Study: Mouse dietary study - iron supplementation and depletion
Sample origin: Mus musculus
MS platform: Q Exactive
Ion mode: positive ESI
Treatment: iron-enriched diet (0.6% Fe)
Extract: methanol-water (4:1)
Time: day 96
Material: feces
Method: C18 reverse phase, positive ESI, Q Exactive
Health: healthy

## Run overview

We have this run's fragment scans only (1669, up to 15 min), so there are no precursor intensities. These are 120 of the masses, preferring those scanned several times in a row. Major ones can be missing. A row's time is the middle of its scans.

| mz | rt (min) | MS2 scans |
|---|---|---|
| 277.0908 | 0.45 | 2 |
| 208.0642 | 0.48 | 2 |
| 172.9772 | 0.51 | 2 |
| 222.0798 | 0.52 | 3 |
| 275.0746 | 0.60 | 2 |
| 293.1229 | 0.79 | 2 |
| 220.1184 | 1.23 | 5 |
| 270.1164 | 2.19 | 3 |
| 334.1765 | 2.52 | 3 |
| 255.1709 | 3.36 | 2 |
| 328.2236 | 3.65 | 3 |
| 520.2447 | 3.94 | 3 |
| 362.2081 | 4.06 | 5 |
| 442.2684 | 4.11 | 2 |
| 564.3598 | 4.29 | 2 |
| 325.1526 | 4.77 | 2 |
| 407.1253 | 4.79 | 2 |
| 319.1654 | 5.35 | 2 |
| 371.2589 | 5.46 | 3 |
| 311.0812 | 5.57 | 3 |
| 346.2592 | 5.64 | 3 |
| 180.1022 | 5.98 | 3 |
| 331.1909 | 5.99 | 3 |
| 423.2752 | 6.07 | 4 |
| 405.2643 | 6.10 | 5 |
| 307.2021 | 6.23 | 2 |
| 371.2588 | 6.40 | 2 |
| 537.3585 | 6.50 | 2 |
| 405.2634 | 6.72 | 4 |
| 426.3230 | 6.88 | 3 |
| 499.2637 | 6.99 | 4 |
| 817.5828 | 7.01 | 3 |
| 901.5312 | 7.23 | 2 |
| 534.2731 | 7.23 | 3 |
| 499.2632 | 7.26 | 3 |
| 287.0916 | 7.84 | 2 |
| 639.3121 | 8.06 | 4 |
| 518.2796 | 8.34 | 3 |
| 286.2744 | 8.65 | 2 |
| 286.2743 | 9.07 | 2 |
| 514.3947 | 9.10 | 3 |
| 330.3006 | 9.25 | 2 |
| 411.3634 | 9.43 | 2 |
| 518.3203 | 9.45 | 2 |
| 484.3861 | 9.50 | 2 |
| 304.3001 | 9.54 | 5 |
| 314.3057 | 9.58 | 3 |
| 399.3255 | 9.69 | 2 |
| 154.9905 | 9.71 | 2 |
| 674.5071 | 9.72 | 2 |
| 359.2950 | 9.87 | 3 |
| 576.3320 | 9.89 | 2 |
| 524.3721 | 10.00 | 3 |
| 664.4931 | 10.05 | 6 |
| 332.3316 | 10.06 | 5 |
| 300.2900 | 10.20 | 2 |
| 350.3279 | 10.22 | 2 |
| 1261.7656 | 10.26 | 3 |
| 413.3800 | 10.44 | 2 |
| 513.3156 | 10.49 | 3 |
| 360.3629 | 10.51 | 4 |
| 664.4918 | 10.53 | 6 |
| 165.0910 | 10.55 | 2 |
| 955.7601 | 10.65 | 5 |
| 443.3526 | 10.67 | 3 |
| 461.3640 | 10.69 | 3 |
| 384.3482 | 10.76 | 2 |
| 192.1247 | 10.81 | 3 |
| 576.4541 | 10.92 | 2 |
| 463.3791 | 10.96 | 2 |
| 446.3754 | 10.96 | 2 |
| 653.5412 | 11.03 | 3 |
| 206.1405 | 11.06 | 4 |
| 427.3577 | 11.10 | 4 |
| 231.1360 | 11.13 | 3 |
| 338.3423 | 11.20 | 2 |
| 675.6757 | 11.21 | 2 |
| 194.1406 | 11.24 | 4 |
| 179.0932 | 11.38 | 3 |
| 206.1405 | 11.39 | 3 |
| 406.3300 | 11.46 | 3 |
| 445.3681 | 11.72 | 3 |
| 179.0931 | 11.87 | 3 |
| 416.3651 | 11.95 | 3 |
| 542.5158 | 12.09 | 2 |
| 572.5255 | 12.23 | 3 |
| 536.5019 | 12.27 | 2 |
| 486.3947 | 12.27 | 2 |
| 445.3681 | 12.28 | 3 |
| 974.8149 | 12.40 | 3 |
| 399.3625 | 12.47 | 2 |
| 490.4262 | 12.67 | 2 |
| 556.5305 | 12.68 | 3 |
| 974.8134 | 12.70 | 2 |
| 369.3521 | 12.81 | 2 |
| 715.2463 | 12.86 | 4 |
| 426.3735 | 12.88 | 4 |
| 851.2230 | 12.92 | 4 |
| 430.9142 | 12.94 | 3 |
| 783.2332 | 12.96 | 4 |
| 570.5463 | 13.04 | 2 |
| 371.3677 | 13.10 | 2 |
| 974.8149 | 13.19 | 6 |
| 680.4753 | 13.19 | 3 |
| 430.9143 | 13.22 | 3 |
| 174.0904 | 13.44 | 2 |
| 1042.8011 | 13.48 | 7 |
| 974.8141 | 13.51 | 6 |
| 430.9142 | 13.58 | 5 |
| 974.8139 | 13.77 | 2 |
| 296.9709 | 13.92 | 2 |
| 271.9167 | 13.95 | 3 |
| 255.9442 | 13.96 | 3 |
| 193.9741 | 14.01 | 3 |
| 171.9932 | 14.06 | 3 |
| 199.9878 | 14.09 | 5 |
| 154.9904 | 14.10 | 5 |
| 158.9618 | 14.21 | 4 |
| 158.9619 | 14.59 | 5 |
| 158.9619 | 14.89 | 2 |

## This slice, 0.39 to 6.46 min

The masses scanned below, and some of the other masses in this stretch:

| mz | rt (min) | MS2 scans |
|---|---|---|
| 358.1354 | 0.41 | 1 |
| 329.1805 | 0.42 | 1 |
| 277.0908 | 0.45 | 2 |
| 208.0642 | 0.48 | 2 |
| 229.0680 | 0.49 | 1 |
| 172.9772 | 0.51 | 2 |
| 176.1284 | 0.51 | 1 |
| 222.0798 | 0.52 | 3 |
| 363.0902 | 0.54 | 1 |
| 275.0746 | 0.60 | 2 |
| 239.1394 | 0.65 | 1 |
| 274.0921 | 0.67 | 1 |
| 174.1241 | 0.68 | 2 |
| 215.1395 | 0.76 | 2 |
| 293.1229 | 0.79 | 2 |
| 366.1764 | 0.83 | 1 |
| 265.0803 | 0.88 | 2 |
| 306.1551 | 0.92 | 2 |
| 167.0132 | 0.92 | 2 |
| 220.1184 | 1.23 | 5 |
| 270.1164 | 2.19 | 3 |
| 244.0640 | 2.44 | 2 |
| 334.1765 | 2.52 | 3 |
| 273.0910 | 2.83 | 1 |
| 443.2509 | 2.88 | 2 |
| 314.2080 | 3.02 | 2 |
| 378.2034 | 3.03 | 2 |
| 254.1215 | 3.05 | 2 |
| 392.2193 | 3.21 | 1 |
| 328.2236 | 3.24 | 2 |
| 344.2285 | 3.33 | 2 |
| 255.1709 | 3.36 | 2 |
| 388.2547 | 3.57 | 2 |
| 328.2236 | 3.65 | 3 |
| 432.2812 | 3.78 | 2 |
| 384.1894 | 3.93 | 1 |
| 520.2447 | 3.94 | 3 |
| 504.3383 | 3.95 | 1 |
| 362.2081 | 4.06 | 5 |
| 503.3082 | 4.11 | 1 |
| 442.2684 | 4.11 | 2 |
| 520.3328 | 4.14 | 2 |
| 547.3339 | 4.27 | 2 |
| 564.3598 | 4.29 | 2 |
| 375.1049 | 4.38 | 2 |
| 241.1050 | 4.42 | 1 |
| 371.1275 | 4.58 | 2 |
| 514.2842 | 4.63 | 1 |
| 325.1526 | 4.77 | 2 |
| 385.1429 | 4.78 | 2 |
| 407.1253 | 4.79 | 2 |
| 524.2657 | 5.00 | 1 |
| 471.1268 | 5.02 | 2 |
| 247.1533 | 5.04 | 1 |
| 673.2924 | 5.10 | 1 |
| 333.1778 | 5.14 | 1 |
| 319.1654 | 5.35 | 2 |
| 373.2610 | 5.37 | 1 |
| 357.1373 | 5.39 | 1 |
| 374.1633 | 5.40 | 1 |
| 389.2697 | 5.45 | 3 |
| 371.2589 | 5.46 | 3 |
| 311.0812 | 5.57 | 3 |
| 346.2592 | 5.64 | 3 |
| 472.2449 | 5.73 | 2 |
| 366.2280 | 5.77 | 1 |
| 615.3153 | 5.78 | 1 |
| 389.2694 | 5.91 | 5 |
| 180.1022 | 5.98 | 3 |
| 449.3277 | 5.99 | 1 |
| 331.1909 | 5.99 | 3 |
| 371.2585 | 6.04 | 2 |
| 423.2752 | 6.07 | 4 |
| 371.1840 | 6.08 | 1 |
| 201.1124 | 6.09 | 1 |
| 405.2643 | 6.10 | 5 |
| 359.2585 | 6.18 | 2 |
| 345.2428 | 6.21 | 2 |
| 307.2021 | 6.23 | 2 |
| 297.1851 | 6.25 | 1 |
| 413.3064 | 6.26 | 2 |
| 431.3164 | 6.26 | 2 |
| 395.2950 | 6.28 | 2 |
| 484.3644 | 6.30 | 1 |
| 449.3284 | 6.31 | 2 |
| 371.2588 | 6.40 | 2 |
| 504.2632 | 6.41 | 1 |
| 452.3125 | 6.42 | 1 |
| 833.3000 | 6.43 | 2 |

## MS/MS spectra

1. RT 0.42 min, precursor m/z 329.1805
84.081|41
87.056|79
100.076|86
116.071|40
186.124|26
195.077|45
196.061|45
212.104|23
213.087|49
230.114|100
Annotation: Likely formula C14H24N4O5 ([M+H]+, ion C14H25N4O5+). Confidence 0.96.
Annotated peaks:
  84.081 = C5H10N+
  87.056 = C3H7N2O+
  100.076 = C5H10NO+
  116.071 = C5H10NO2+
  186.124 = C8H16N3O2+
  195.077 = C9H11N2O3+
  196.061 = C9H10NO4+
  212.104 = C9H14N3O3+
  213.087 = C9H13N2O4+
  230.114 = C9H16N3O4+ (loss of C5H9NO)
Possible structures for C14H24N4O5 [M+H]+ (probability):
  Val-Asn-Pro, CC(C)C(N)C(=O)NC(CC(N)=O)C(=O)N1CCCC1C(=O)O 15%
  NCCCCC(=O)NC(CC(N)=O)C(=O)N1CCCC1C(=O)O (in silico) 8%
  none of these 77%

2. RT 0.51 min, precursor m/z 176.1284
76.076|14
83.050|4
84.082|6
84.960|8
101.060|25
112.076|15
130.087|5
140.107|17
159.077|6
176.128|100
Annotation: Likely formula C8H17NO3 ([M+H]+, ion C8H18NO3+). Confidence 0.95.
Annotated peaks:
  76.076 = C3H10NO+
  83.050 = C5H7O+
  84.082 = C5H10N+ (loss of C3H8O3)
  101.060 = C5H9O2+ (loss of C3H9NO)
  112.076 = C6H10NO+
  130.087 = C6H12NO2+ (loss of C2H6O)
  140.107 = C8H14NO+ (loss of 2 H2O)
  176.128 = C8H18NO3+ (precursor)
Possible structures for C8H17NO3 [M+H]+ (probability):
  5-(3-hydroxypropylamino)pentanoic acid, O=C(O)CCCCNCCCO 15%
  none of these 85%

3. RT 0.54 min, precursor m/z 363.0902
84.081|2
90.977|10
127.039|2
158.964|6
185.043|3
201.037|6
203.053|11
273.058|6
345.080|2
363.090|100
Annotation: Neutral losses: H2O to 345.080, C6H10O5 to 201.037. Low-mass fragments fit 127.039 C6H7O3+, 84.081 C5H10N+. Often a marker: 84.081 (lysine or pipecolate immonium); isomers are possible.

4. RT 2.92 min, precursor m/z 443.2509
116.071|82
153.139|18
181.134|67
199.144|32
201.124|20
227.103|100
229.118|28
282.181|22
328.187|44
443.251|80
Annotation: Likely formula C20H34N4O7 ([M+H]+, ion C20H35N4O7+). Confidence 0.82. Likely class: Carboxylic acids and derivatives.
Annotated peaks:
  116.071 = C5H10NO2+
  153.139 = C9H17N2+
  181.134 = C10H17N2O+
  199.144 = C10H19N2O2+
  201.124 = C9H17N2O3+
  227.103 = C10H15N2O4+
  229.118 = C10H17N2O4+
  282.181 = C14H24N3O3+
  328.187 = C15H26N3O5+
  443.251 = C20H35N4O7+ (precursor)

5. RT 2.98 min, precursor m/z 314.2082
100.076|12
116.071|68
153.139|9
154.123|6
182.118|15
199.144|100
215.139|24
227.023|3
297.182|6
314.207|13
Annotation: Likely formula C15H27N3O4 ([M+H]+, ion C15H28N3O4+). Confidence 0.99. Likely class: Carboxylic acids and derivatives.
Annotated peaks:
  100.076 = C5H10NO+
  116.071 = C5H10NO2+
  153.139 = C9H17N2+
  154.123 = C9H16NO+
  182.118 = C10H16NO2+
  199.144 = C10H19N2O2+
  215.139 = C10H19N2O3+ (loss of C5H9NO)
  297.182 = C15H25N2O4+ (loss of NH3)
  314.207 = C15H28N3O4+ (precursor)

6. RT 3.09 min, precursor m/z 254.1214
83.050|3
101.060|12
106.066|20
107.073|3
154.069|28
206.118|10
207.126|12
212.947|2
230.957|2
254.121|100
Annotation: Formula C13H19NO2S ([M+H]+), rings plus double bonds: 5. No structure assigned.
Annotated peaks:
  83.050 = C5H7O+
  101.060 = C5H9O2+
  106.066 = C7H8N+
  107.073 = C7H9N+•
  154.069 = C8H12NS+
  206.118 = C12H16NO2+ (loss of CH4S)
  207.126 = C12H17NO2+•
  254.121 = C13H20NO2S+ (precursor)

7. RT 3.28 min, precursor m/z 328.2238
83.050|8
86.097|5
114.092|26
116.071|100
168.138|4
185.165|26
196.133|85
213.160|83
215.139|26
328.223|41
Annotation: Likely formula C16H29N3O4 ([M+H]+, ion C16H30N3O4+). Confidence 0.97. Likely class: Carboxylic acids and derivatives.
Annotated peaks:
  83.050 = C5H7O+
  86.097 = C5H12N+
  114.092 = C6H12NO+
  116.071 = C5H10NO2+
  185.165 = C10H21N2O+
  196.133 = C11H18NO2+
  213.160 = C11H21N2O2+
  215.139 = C10H19N2O3+
  328.223 = C16H30N3O4+ (precursor)
Possible structures for C16H29N3O4 [M+H]+ (probability):
  CC(C)C(NC(=O)CCCCCN)C(=O)N1CCCC1C(=O)O (in silico) 7%
  Leu-Val-Pro, CC(C)CC(N)C(=O)NC(C(=O)N1CCCC1C(=O)O)C(C)C 4%
  none of these 89%

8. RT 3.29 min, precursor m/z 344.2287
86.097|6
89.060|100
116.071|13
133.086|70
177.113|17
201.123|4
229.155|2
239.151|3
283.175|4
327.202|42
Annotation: C14H30O8, seen as [M+NH4]+; assigned to heptaethylene glycol, OCCOCCOCCOCCOCCOCCOCCO. Confidence 0.95. Likely class: Organooxygen compounds.
Annotated peaks:
  89.060 = C4H9O2+
  133.086 = C6H13O3+
  177.113 = C8H17O4+
  327.202 = C14H31O8+ (loss of NH3)
Possible structures for C14H30O8 [M+NH4]+ (probability):
  heptaethylene glycol, OCCOCCOCCOCCOCCOCCOCCO 95%
  none of these 5%

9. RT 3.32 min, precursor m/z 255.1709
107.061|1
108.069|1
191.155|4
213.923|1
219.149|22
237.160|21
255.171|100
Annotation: Likely formula C13H22N2O3 ([M+H]+, ion C13H23N2O3+). Confidence 0.72.
Annotated peaks:
  191.155 = C12H19N2+ (loss of CH2O2 + H2O)
  219.149 = C13H19N2O+ (loss of 2 H2O)
  237.160 = C13H21N2O2+ (loss of H2O)
  255.171 = C13H23N2O3+ (precursor)
Possible structures for C13H22N2O3 [M+H]+ (probability):
  O=C(O)CCCCCCCCC(O)c1cnc[nH]1 (in silico) 11%
  none of these 89%

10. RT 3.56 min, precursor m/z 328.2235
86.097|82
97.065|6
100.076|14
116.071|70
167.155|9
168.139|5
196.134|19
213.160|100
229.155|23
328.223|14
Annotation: Likely formula C16H29N3O4 ([M+H]+, ion C16H30N3O4+). Confidence 0.98. Likely class: Carboxylic acids and derivatives.
Annotated peaks:
  86.097 = C5H12N+
  97.065 = C6H9O+
  100.076 = C5H10NO+
  116.071 = C5H10NO2+
  167.155 = C10H19N2+
  168.139 = C10H18NO+
  196.134 = C11H18NO2+
  213.160 = C11H21N2O2+
  229.155 = C11H21N2O3+ (loss of C5H9NO)
  328.223 = C16H30N3O4+ (precursor)
Possible structures for C16H29N3O4 [M+H]+ (probability):
  Val-Leu-Pro, CC(C)CC(NC(=O)C(N)C(C)C)C(=O)N1CCCC1C(=O)O 15%
  Val-Ile-Pro, CCC(C)C(NC(=O)C(N)C(C)C)C(=O)N1CCCC1C(=O)O 10%
  Ile-Val-Pro, CCC(C)C(N)C(=O)NC(C(=O)N1CCCC1C(=O)O)C(C)C 5%
  Leu-Val-Pro, CC(C)CC(N)C(=O)NC(C(=O)N1CCCC1C(=O)O)C(C)C 5%
  none of these 65%

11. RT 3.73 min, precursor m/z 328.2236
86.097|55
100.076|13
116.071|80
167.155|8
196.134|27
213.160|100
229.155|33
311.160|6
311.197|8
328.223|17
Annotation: Likely formula C16H29N3O4 ([M+H]+, ion C16H30N3O4+). Confidence 0.98. Likely class: Carboxylic acids and derivatives.
Annotated peaks:
  86.097 = C5H12N+
  100.076 = C5H10NO+
  116.071 = C5H10NO2+
  167.155 = C10H19N2+
  196.134 = C11H18NO2+
  213.160 = C11H21N2O2+
  229.155 = C11H21N2O3+ (loss of C5H9NO)
  311.197 = C16H27N2O4+ (loss of NH3)
  328.223 = C16H30N3O4+ (precursor)
Possible structures for C16H29N3O4 [M+H]+ (probability):
  Val-Leu-Pro, CC(C)CC(NC(=O)C(N)C(C)C)C(=O)N1CCCC1C(=O)O 15%
  Val-Ile-Pro, CCC(C)C(NC(=O)C(N)C(C)C)C(=O)N1CCCC1C(=O)O 10%
  Ile-Val-Pro, CCC(C)C(N)C(=O)NC(C(=O)N1CCCC1C(=O)O)C(C)C 5%
  Leu-Val-Pro, CC(C)CC(N)C(=O)NC(C(=O)N1CCCC1C(=O)O)C(C)C 5%
  none of these 65%

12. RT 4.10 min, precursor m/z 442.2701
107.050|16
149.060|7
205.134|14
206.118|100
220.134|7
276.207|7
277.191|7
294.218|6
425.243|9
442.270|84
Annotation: Likely formula C25H35N3O4 ([M+H]+, ion C25H36N3O4+). Confidence 0.86. Likely class: Phenols.
Annotated peaks:
  107.050 = C7H7O+
  149.060 = C9H9O2+
  205.134 = C12H17N2O+
  206.118 = C12H16NO2+
  220.134 = C13H18NO2+
  276.207 = C16H26N3O+
  277.191 = C16H25N2O2+
  294.218 = C16H28N3O2+
  425.243 = C25H33N2O4+ (loss of NH3)
  442.270 = C25H36N3O4+ (precursor)
Possible structures for C25H35N3O4 [M+H]+ (probability):
  NCCCCN(CCCNC(=O)CCc1ccc(O)cc1)C(=O)CCc1ccc(O)cc1 (in silico) 11%
  O=C(CCc1ccc(O)cc1)NCCCCNCCCNC(=O)CCc1ccc(O)cc1 (in silico) 5%
  none of these 84%

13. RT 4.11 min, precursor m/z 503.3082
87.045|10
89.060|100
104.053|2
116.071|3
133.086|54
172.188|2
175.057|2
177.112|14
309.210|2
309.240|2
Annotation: C22H46O12, seen as [M+H]+; assigned to undecaethylene glycol, OCCOCCOCCOCCOCCOCCOCCOCCOCCOCCOCCO. Confidence 0.94. Likely class: Organooxygen compounds.
Annotated peaks:
  87.045 = C4H7O2+
  89.060 = C4H9O2+
  133.086 = C6H13O3+
  177.112 = C8H17O4+
Possible structures for C22H46O12 [M+H]+ (probability):
  undecaethylene glycol, OCCOCCOCCOCCOCCOCCOCCOCCOCCOCCOCCO 94%
  none of these 6%

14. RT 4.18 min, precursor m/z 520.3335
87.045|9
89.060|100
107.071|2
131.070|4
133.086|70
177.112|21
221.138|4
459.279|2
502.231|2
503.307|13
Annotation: Appears at about the same time as scan 13, and together they fit one molecule, C22H46O12, as [M+H]+ there and [M+NH4]+ here. C22H46O12, seen as [M+NH4]+. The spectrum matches undecaethylene glycol, C(COCCOCCO)OCCOCCOCCOCCOCCOCCOCCOCCO (MSI level 2). Belongs to Organic oxygen compounds > Organooxygen compounds.
Annotated peaks:
  87.045 = C4H7O2+
  89.060 = C4H9O2+
  131.070 = C6H11O3+
  133.086 = C6H13O3+
  177.112 = C8H17O4+
  221.138 = C10H21O5+
  503.307 = C22H47O12+ (loss of NH3)

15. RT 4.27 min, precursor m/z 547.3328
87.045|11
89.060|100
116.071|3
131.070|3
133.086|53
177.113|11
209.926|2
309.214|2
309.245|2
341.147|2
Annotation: Likely dodecaethylene glycol, OCCOCCOCCOCCOCCOCCOCCOCCOCCOCCOCCOCCO (C24H50O13, [M+H]+). Confidence 0.84. Likely class: Organooxygen compounds.
Annotated peaks:
  87.045 = C4H7O2+
  89.060 = C4H9O2+
  133.086 = C6H13O3+
  177.113 = C8H17O4+
Possible structures for C24H50O13 [M+H]+ (probability):
  dodecaethylene glycol, OCCOCCOCCOCCOCCOCCOCCOCCOCCOCCOCCOCCO 84%
  none of these 16%

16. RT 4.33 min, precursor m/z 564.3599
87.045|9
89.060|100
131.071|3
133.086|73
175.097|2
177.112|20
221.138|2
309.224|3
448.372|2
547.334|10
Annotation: Comes out with scan 15, and together they fit one molecule, C24H50O13, as [M+H]+ there and [M+NH4]+ here. Neutral formula C24H50O13 ([M+NH4]+); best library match dodecaethylene glycol, SMILES OCCOCCOCCOCCOCCOCCOCCOCCOCCOCCOCCOCCO. Isomers are not excluded. Belongs to Organic oxygen compounds > Organooxygen compounds.
Annotated peaks:
  87.045 = C4H7O2+
  89.060 = C4H9O2+
  131.071 = C6H11O3+
  133.086 = C6H13O3+
  175.097 = C8H15O4+
  177.112 = C8H17O4+
  221.138 = C10H21O5+
  547.334 = C24H51O13+ (loss of NH3)

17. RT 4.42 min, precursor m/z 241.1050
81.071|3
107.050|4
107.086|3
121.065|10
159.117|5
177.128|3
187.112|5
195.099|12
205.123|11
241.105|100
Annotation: Likely formula C10H18O5 ([M+Na]+, ion C10H18NaO5+). Confidence 0.95.
Annotated peaks:
  81.071 = C6H9+
  107.050 = C7H7O+
  107.086 = C8H11+
  121.065 = C8H9O+
  195.099 = C9H16NaO3+ (loss of CH2O2)
  241.105 = C10H18NaO5+ (precursor)
Possible structures for C10H18O5 [M+Na]+ (probability):
  2-Hydroxydecanedioic acid, O=C(O)CCCCCCCC(O)C(=O)O 26%
  none of these 74%

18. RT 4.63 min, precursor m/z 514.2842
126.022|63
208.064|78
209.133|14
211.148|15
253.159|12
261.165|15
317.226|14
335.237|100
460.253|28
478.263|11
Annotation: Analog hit: a known compound | CC(CCC(=O)NCCS(=O)(=O)O)C1C(O)CC2C3C(O)CC4CC(O)CCC4(C)C3CCC21C | [M+H]+ | delta -2.0157 | -H2. (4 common, 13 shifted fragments) So [M+H]+ of C26H43NO7S. The formula is firmer than the structure.
Annotated peaks:
  126.022 = C2H8NO3S+
  208.064 = C7H14NO4S+
  209.133 = C16H17+
  211.148 = C16H19+
  261.165 = C20H21+
  317.226 = C24H29+
  335.237 = C24H31O+
  460.253 = C26H38NO4S+ (loss of 3 H2O)

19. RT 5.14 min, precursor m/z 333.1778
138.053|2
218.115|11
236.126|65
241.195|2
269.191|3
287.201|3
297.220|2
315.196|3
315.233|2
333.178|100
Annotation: Likely formula C16H26N2O4 ([M+Na]+, ion C16H26N2NaO4+). Confidence 0.94. Likely class: Carboxylic acids and derivatives.
Annotated peaks:
  218.115 = C11H17NNaO2+
  236.126 = C11H19NNaO3+ (loss of C5H7NO)
  333.178 = C16H26N2NaO4+ (precursor)
Possible structures for C16H26N2O4 [M+Na]+ (probability):
  O=C(CCC(=O)N1CCCC1C(=O)O)NC1CCCCCC1 17%
  none of these 83%

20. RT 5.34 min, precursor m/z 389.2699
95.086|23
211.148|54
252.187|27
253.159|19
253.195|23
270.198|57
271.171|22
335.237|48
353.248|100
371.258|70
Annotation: Ion formula C24H37O4+; adduct and structure open. Confidence 1.00. Likely class: Steroids and steroid derivatives.
Annotated peaks:
  95.086 = C7H11+
  211.148 = C16H19+
  252.187 = C19H24+•
  253.195 = C19H25+
  270.198 = C19H26O+•
  271.171 = C18H23O2+
  335.237 = C24H31O+ (loss of 3 H2O)
  353.248 = C24H33O2+ (loss of 2 H2O)
  371.258 = C24H35O3+ (loss of H2O)

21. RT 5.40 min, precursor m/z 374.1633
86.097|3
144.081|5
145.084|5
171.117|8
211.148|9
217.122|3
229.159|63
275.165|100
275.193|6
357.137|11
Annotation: Likely formula C17H24O6S ([M+NH4]+, ion C17H28NO6S+). Confidence 0.90.
Annotated peaks:
  171.117 = C13H15+
  211.148 = C16H19+
  229.159 = C16H21O+
  275.165 = C17H23O3+
  357.137 = C17H25O6S+ (loss of NH3)

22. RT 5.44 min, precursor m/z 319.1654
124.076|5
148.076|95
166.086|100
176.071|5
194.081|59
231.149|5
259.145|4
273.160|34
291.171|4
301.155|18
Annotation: Likely formula C17H22N2O4 ([M+H]+, ion C17H23N2O4+). Confidence 0.95.
Annotated peaks:
  124.076 = C7H10NO+
  148.076 = C9H10NO+
  166.086 = C9H12NO2+
  176.071 = C10H10NO2+
  194.081 = C10H12NO3+
  231.149 = C14H19N2O+ (loss of C3H4O3)
  273.160 = C16H21N2O2+ (loss of CH2O2)
  301.155 = C17H21N2O3+ (loss of H2O)

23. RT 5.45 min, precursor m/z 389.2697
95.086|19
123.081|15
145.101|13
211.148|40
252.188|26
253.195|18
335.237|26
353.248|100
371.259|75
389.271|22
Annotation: Ion formula C24H37O4+; adduct and structure open. Confidence 1.00. Likely class: Steroids and steroid derivatives.
Annotated peaks:
  95.086 = C7H11+
  123.081 = C8H11O+
  145.101 = C11H13+
  211.148 = C16H19+
  252.188 = C19H24+•
  253.195 = C19H25+
  335.237 = C24H31O+ (loss of 3 H2O)
  353.248 = C24H33O2+ (loss of 2 H2O)
  371.259 = C24H35O3+ (loss of H2O)
  389.271 = C24H37O4+ (precursor)

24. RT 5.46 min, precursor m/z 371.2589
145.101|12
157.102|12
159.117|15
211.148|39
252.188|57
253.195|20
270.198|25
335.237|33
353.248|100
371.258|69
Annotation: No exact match. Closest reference: 3a,4b,7a-trihydroxy-5b-cholanoic acid, CC(CCC(=O)O)C1CCC2C3C(O)CC4C(O)C(O)CCC4(C)C3CCC12C ([M+H-2H2O]+ 373.2737), shifted by -2.0157 (-H2). (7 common, 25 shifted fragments) Ion formula C24H35O3+. The formula is firmer than the structure.
Annotated peaks:
  145.101 = C11H13+
  157.102 = C12H13+
  159.117 = C12H15+
  211.148 = C16H19+
  252.188 = C19H24+•
  253.195 = C19H25+
  335.237 = C24H31O+ (loss of 2 H2O)
  353.248 = C24H33O2+ (loss of H2O)
  371.258 = C24H35O3+ (precursor)

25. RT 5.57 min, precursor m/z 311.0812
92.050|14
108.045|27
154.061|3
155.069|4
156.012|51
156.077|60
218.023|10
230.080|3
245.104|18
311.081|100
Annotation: Putatively Sulfadimethoxine (C12H14N4O4S, [M+H]+): COc1cc(NS(=O)(=O)c2ccc(N)cc2)nc(OC)n1 Regioisomers cannot be ruled out by MS2. (Benzenoids > Benzene and substituted derivatives).
Annotated peaks:
  92.050 = C6H6N+
  108.045 = C6H6NO+
  154.061 = C6H8N3O2+
  156.012 = C6H6NO2S+
  156.077 = C6H10N3O2+
  218.023 = C6H8N3O4S+ (loss of C6H7N)
  245.104 = C12H13N4O2+ (loss of H2O2S)
  311.081 = C12H15N4O4S+ (precursor)

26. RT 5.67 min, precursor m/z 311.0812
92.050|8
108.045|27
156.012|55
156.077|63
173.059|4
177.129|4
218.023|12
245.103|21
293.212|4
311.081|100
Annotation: Sulfadimethoxine, C12H14N4O4S, [M+H]+, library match (level 2). SMILES COc1cc(NS(=O)(=O)c2ccc(N)cc2)nc(OC)n1 A positional isomer or stereoisomer could give the same spectrum. Class: Benzenoids / Benzene and substituted derivatives.
Annotated peaks:
  92.050 = C6H6N+
  108.045 = C6H6NO+
  156.012 = C6H6NO2S+
  156.077 = C6H10N3O2+
  218.023 = C6H8N3O4S+ (loss of C6H7N)
  245.103 = C12H13N4O2+ (loss of H2O2S)
  311.081 = C12H15N4O4S+ (precursor)

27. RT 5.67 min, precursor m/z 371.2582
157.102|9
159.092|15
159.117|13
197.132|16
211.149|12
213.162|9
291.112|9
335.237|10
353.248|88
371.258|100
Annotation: Ion formula C24H35O3+; adduct and structure open. Confidence 1.00. Likely class: Steroids and steroid derivatives.
Annotated peaks:
  157.102 = C12H13+
  159.117 = C12H15+
  197.132 = C15H17+
  211.149 = C16H19+
  335.237 = C24H31O+ (loss of 2 H2O)
  353.248 = C24H33O2+ (loss of H2O)
  371.258 = C24H35O3+ (precursor)

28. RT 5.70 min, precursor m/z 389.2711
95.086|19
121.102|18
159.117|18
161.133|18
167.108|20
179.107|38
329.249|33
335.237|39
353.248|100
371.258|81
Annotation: Ion formula C24H37O4+; adduct and structure open. Confidence 1.00. Likely class: Steroids and steroid derivatives.
Annotated peaks:
  95.086 = C7H11+
  121.102 = C9H13+
  159.117 = C12H15+
  161.133 = C12H17+
  167.108 = C10H15O2+
  179.107 = C11H15O2+
  329.249 = C22H33O2+ (loss of C2H4O2)
  335.237 = C24H31O+ (loss of 3 H2O)
  353.248 = C24H33O2+ (loss of 2 H2O)
  371.258 = C24H35O3+ (loss of H2O)

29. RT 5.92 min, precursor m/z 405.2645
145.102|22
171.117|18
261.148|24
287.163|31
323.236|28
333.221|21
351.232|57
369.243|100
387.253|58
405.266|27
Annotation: Ion formula C24H37O5+; adduct and structure open. Confidence 1.00. Likely class: Steroids and steroid derivatives.
Annotated peaks:
  145.102 = C11H13+
  171.117 = C13H15+
  261.148 = C16H21O3+
  333.221 = C24H29O+
  351.232 = C24H31O2+ (loss of 3 H2O)
  369.243 = C24H33O3+ (loss of 2 H2O)
  387.253 = C24H35O4+ (loss of H2O)
  405.266 = C24H37O5+ (precursor)

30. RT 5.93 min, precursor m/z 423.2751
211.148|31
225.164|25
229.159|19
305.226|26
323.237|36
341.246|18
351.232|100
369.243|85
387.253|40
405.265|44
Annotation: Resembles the [M+H]+ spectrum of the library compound (CCC(CO)OC(=O)CCC(C)C1CCC2C3C(=O)CC4CC(O)CCC4(C)C3CC(=O)C12C, m/z 477.3211); the precursor differs by -C4H6. (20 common, 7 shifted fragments) So [M+H]+ of C24H38O6. The scaffold is a hypothesis.
Annotated peaks:
  211.148 = C16H19+
  229.159 = C16H21O+
  305.226 = C23H29+
  323.237 = C23H31O+
  351.232 = C24H31O2+
  369.243 = C24H33O3+ (loss of 3 H2O)
  387.253 = C24H35O4+ (loss of 2 H2O)
  405.265 = C24H37O5+ (loss of H2O)

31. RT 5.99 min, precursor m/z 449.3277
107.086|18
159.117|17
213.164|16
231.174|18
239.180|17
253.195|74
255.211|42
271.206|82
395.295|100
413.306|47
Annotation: Ion formula C27H45O5+; adduct and structure open. Confidence 1.00. Likely class: Steroids and steroid derivatives.
Annotated peaks:
  107.086 = C8H11+
  159.117 = C12H15+
  213.164 = C16H21+
  231.174 = C16H23O+
  239.180 = C18H23+
  255.211 = C19H27+
  271.206 = C19H27O+
  395.295 = C27H39O2+ (loss of 3 H2O)
  413.306 = C27H41O3+ (loss of 2 H2O)
Possible structures (probability):
  CC(CCC(O)C(C)C1C(O)CC2C3C(O)CC4CC(O)CCC4(C)C3CCC21C)C(=O)O as [M+H-H2O]+ 17%
  CC(CCC(O)C(C)C1CCC2C3C(O)CC4CC(O)CCC4(C)C3CC(O)C12C)C(=O)O as [M+H-H2O]+ 9%
  CC1CCC(C(C)C2CCC3C4C(O)CC5CC(O)CCC5(C)C4CC(O)C23C)OC1=O as [M+H]+ 3%
  CC(CCC(O)C(C)C(=O)O)C1C(O)CC2C3C(O)CC4CC(O)CCC4(C)C3CCC21C as [M+H-H2O]+ 3%
  none of these 68%

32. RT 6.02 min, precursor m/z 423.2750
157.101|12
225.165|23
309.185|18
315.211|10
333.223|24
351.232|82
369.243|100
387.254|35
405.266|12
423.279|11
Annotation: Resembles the [M+H]+ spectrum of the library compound (CCC(CO)OC(=O)CCC(C)C1CCC2C3C(=O)CC4CC(O)CCC4(C)C3CC(=O)C12C, m/z 477.3211); the precursor differs by -C4H6. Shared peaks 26, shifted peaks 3. Likely C24H38O6, observed as [M+H]+. Treat the relationship as a lead only.
Annotated peaks:
  157.101 = C12H13+
  309.185 = C21H25O2+
  333.223 = C24H29O+
  351.232 = C24H31O2+
  369.243 = C24H33O3+ (loss of 3 H2O)
  387.254 = C24H35O4+ (loss of 2 H2O)
  405.266 = C24H37O5+ (loss of H2O)
  423.279 = C24H39O6+ (precursor)

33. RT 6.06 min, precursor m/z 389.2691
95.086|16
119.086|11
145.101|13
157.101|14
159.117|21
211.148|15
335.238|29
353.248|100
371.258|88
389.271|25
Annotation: Ion formula C24H37O4+; adduct and structure open. Confidence 1.00. Likely class: Steroids and steroid derivatives.
Annotated peaks:
  95.086 = C7H11+
  119.086 = C9H11+
  145.101 = C11H13+
  157.101 = C12H13+
  159.117 = C12H15+
  211.148 = C16H19+
  335.238 = C24H31O+ (loss of 3 H2O)
  353.248 = C24H33O2+ (loss of 2 H2O)
  371.258 = C24H35O3+ (loss of H2O)
  389.271 = C24H37O4+ (precursor)

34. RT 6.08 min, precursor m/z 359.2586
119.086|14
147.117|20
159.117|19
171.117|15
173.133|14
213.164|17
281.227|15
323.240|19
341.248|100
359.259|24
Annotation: Ion formula C23H35O3+; adduct and structure open. Confidence 1.00. Likely class: Steroids and steroid derivatives.
Annotated peaks:
  119.086 = C9H11+
  147.117 = C11H15+
  159.117 = C12H15+
  171.117 = C13H15+
  173.133 = C13H17+
  213.164 = C16H21+
  281.227 = C21H29+ (loss of C2H6O3)
  341.248 = C23H33O2+ (loss of H2O)
  359.259 = C23H35O3+ (precursor)

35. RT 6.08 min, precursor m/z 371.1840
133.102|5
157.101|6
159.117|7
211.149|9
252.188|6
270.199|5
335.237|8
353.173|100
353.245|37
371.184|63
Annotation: Likely formula C20H28O5 ([M+Na]+, ion C20H28NaO5+). Confidence 0.93.
Annotated peaks:
  133.102 = C10H13+
  157.101 = C12H13+
  159.117 = C12H15+
  211.149 = C16H19+
  353.173 = C20H26NaO4+ (loss of H2O)
  371.184 = C20H28NaO5+ (precursor)

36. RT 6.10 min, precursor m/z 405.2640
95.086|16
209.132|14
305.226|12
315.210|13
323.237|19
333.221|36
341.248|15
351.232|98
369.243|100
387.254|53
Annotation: Appears at about the same time as scan 30, and together they fit one molecule, C24H38O6, as [M+H]+ there and [M+H-H2O]+ here. So this ion is probably C24H37O5+.
Annotated peaks:
  95.086 = C7H11+
  209.132 = C16H17+
  305.226 = C23H29+
  315.210 = C24H27+
  323.237 = C23H31O+
  333.221 = C24H29O+
  341.248 = C23H33O2+ (loss of CH2O2 + H2O)
  351.232 = C24H31O2+ (loss of 3 H2O)
  369.243 = C24H33O3+ (loss of 2 H2O)
  387.254 = C24H35O4+ (loss of H2O)

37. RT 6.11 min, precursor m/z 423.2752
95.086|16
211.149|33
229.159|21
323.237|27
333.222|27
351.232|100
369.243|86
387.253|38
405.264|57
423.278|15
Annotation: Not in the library, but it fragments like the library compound (CCC(CO)OC(=O)CCC(C)C1CCC2C3C(=O)CC4CC(O)CCC4(C)C3CC(=O)C12C) offset by -54.0470 = -C4H6. 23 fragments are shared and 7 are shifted. So [M+H]+ of C24H38O6. Treat the relationship as a lead only.
Annotated peaks:
  95.086 = C7H11+
  211.149 = C16H19+
  229.159 = C16H21O+
  323.237 = C23H31O+
  333.222 = C24H29O+
  351.232 = C24H31O2+
  369.243 = C24H33O3+ (loss of 3 H2O)
  387.253 = C24H35O4+ (loss of 2 H2O)
  405.264 = C24H37O5+ (loss of H2O)
  423.278 = C24H39O6+ (precursor)

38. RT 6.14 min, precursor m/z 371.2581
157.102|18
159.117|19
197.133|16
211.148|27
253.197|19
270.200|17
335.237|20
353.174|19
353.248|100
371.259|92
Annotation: Ion formula C24H35O3+; adduct and structure open. Confidence 1.00. Likely class: Steroids and steroid derivatives. Possibly formed in the source.
Annotated peaks:
  157.102 = C12H13+
  159.117 = C12H15+
  197.133 = C15H17+
  211.148 = C16H19+
  253.197 = C19H25+
  270.200 = C19H26O+•
  335.237 = C24H31O+ (loss of 2 H2O)
  353.248 = C24H33O2+ (loss of H2O)
  371.259 = C24H35O3+ (precursor)

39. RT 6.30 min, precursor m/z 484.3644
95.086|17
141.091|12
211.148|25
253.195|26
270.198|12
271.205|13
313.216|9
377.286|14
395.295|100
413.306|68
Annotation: Likely formula C27H46O6 ([M+NH4]+, ion C27H50NO6+). Confidence 0.98. Likely class: Steroids and steroid derivatives.
Annotated peaks:
  95.086 = C7H11+
  141.091 = C8H13O2+
  211.148 = C16H19+
  253.195 = C19H25+
  395.295 = C27H39O2+
  413.306 = C27H41O3+
Possible structures for C27H46O6 [M+NH4]+ (probability):
  CC(CCCC(C)C1C(O)CC2C3C(O)CC4CC(O)CCC4(C)C3CC(O)C21C)C(=O)O 18%
  CC(CCCC(C)C1CCC2C3C(O)CC4CC(O)C(O)CC4(C)C3CC(O)C12C)C(=O)O 8%
  CC(CCCC(C)C1CCC2C3C(O)C(O)C4CC(O)CCC4(C)C3CC(O)C12C)C(=O)O 4%
  CC(CCC(O)C(C)C1CCC2C3C(O)CC4CC(O)CCC4(C)C3CC(O)C12C)C(=O)O 3%
  none of these 67%

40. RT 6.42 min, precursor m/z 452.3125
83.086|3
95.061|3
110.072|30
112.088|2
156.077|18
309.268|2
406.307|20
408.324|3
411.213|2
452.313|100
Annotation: Likely formula C24H41N3O5 ([M+H]+, ion C24H42N3O5+). Confidence 0.94. Likely class: Carboxylic acids and derivatives.
Annotated peaks:
  83.086 = C6H11+
  95.061 = C5H7N2+
  110.072 = C5H8N3+
  112.088 = C5H10N3+
  156.077 = C6H10N3O2+
  406.307 = C23H40N3O3+ (loss of CH2O2)
  408.324 = C23H42N3O3+ (loss of CO2)
  452.313 = C24H42N3O5+ (precursor)
Possible structures for C24H41N3O5 [M+H]+ (probability):
  O=C(O)CCCCCCCCCCCCCCCCC(=O)NC(Cc1cnc[nH]1)C(=O)O (in silico) 12%
  O=C(CCCCCCCC1OC1CCCCCCCCO)NC(Cc1cnc[nH]1)C(=O)O (in silico) 4%
  none of these 84%

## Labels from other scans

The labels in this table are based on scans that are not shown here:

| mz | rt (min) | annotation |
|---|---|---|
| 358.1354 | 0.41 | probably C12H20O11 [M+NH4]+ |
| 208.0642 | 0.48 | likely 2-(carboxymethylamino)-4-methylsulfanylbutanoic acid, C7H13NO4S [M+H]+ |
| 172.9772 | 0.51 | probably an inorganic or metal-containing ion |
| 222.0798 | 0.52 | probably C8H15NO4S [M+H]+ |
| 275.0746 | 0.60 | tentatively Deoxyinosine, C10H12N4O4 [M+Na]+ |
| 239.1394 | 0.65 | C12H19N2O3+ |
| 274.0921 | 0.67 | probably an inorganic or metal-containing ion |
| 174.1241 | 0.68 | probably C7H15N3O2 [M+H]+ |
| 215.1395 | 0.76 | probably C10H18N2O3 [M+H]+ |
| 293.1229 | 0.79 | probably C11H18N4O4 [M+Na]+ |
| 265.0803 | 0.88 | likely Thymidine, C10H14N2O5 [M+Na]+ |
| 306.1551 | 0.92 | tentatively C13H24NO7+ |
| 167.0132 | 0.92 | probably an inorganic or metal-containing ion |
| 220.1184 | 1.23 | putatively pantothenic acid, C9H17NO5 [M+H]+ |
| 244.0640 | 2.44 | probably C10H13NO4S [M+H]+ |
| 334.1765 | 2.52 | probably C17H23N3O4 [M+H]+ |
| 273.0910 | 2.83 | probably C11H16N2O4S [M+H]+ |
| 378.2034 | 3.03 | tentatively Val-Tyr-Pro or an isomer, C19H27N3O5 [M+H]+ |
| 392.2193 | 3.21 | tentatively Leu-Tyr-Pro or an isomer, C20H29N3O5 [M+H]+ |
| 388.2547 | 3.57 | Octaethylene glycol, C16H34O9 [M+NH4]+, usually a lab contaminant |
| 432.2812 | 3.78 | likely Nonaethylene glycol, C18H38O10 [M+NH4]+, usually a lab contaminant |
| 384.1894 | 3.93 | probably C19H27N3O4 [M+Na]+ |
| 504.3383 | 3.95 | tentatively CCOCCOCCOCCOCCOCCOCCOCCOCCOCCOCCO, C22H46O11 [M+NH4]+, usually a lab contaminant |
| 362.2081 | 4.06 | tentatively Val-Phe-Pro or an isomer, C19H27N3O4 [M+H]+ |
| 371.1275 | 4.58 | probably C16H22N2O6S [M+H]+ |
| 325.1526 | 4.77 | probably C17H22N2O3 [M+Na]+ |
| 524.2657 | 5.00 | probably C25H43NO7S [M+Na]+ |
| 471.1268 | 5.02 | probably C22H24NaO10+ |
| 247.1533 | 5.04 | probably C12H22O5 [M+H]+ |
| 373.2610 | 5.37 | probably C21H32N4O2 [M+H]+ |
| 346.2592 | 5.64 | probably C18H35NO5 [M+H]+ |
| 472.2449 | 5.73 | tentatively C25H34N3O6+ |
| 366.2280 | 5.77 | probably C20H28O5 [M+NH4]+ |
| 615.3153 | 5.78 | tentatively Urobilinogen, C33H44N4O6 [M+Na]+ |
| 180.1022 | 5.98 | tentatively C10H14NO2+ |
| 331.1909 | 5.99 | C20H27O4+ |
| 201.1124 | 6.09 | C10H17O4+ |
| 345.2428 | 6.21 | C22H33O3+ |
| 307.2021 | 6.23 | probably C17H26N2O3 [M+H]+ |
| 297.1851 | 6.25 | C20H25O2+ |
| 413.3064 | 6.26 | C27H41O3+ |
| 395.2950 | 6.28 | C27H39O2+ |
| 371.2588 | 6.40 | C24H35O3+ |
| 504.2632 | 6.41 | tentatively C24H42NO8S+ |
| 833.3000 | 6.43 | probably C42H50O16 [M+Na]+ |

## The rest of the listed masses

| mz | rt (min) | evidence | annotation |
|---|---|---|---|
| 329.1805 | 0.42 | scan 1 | probably C14H24N4O5 [M+H]+ |
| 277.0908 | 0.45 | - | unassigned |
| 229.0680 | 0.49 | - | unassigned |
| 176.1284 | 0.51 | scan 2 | probably C8H17NO3 [M+H]+ |
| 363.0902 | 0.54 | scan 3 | unassigned |
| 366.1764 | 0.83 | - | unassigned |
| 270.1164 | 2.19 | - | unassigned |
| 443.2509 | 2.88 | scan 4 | probably C20H34N4O7 [M+H]+ |
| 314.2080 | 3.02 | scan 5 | probably C15H27N3O4 [M+H]+ |
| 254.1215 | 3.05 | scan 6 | probably C13H19NO2S [M+H]+ |
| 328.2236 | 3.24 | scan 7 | probably C16H29N3O4 [M+H]+ |
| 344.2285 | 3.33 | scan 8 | heptaethylene glycol, C14H30O8 [M+NH4]+, usually a lab contaminant |
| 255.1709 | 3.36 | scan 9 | probably C13H22N2O3 [M+H]+ |
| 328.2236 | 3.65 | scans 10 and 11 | probably C16H29N3O4 [M+H]+ |
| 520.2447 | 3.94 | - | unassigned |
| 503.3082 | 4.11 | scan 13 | undecaethylene glycol, C22H46O12 [M+H]+, usually a lab contaminant |
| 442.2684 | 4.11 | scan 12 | probably C25H35N3O4 [M+H]+ |
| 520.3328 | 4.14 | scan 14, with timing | probably [M+NH4]+ of the molecule that gives 503.3082 (undecaethylene glycol), usually a lab contaminant |
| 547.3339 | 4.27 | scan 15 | likely dodecaethylene glycol, C24H50O13 [M+H]+, usually a lab contaminant |
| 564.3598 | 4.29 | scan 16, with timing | probably [M+NH4]+ of the molecule that gives 547.3339 (likely dodecaethylene glycol), usually a lab contaminant |
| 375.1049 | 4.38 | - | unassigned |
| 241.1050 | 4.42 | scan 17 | probably C10H18O5 [M+Na]+ |
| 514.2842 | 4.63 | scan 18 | probably C26H43NO7S [M+H]+ |
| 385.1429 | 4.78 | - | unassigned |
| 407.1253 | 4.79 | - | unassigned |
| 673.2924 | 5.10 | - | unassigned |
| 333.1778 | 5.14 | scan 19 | probably C16H26N2O4 [M+Na]+ |
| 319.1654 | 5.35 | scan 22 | probably C17H22N2O4 [M+H]+ |
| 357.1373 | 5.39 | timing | probably [M+H]+ of the molecule that gives 374.1633 (C17H24O6S) |
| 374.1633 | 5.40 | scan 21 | probably C17H24O6S [M+NH4]+ |
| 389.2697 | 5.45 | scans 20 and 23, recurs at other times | C24H37O4+ (perhaps background, or a peak's tail) |
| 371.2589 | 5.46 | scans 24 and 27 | C24H35O3+ |
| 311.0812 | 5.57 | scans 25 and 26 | putatively Sulfadimethoxine, C12H14N4O4S [M+H]+, often an added standard |
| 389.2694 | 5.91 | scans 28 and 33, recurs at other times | C24H37O4+ (perhaps background, or a peak's tail) |
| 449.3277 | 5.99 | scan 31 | C27H45O5+ |
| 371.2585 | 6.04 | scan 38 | C24H35O3+ |
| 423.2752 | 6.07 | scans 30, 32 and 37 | probably C24H38O6 [M+H]+ |
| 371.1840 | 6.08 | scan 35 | probably C20H28O5 [M+Na]+ |
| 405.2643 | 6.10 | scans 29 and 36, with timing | probably [M+H-H2O]+ of the molecule that gives 423.2752 (C24H38O6) |
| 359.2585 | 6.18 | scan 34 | C23H35O3+ |
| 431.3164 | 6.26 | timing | probably [M+H-2H2O]+ of the molecule that gives 484.3644 (C27H46O6) |
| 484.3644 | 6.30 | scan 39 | probably C27H46O6 [M+NH4]+ |
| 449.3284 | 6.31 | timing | probably [M+H-H2O]+ of the molecule that gives 484.3644 (C27H46O6) |
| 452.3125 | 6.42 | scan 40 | probably C24H41N3O5 [M+H]+ |

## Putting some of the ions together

- At 4.11 min, 2 masses probably come from one molecule, undecaethylene glycol (C22H46O12), usually a lab contaminant: 503.3082 [M+H]+ and 520.3328 [M+NH4]+.
- At 4.27 min, 2 masses probably come from one molecule, likely dodecaethylene glycol (C24H50O13), usually a lab contaminant: 547.3339 [M+H]+ and 564.3598 [M+NH4]+.
- At 5.40 min, 2 masses probably come from one molecule, C17H24O6S: 374.1633 [M+NH4]+ and 357.1373 [M+H]+.
- At 6.07 min, 2 masses probably come from one molecule, C24H38O6: 423.2752 [M+H]+ and 405.2643 [M+H-H2O]+.
- At 6.30 min, 3 masses probably come from one molecule, C27H46O6: 484.3644 [M+NH4]+, 449.3284 [M+H-H2O]+ and 431.3164 [M+H-2H2O]+.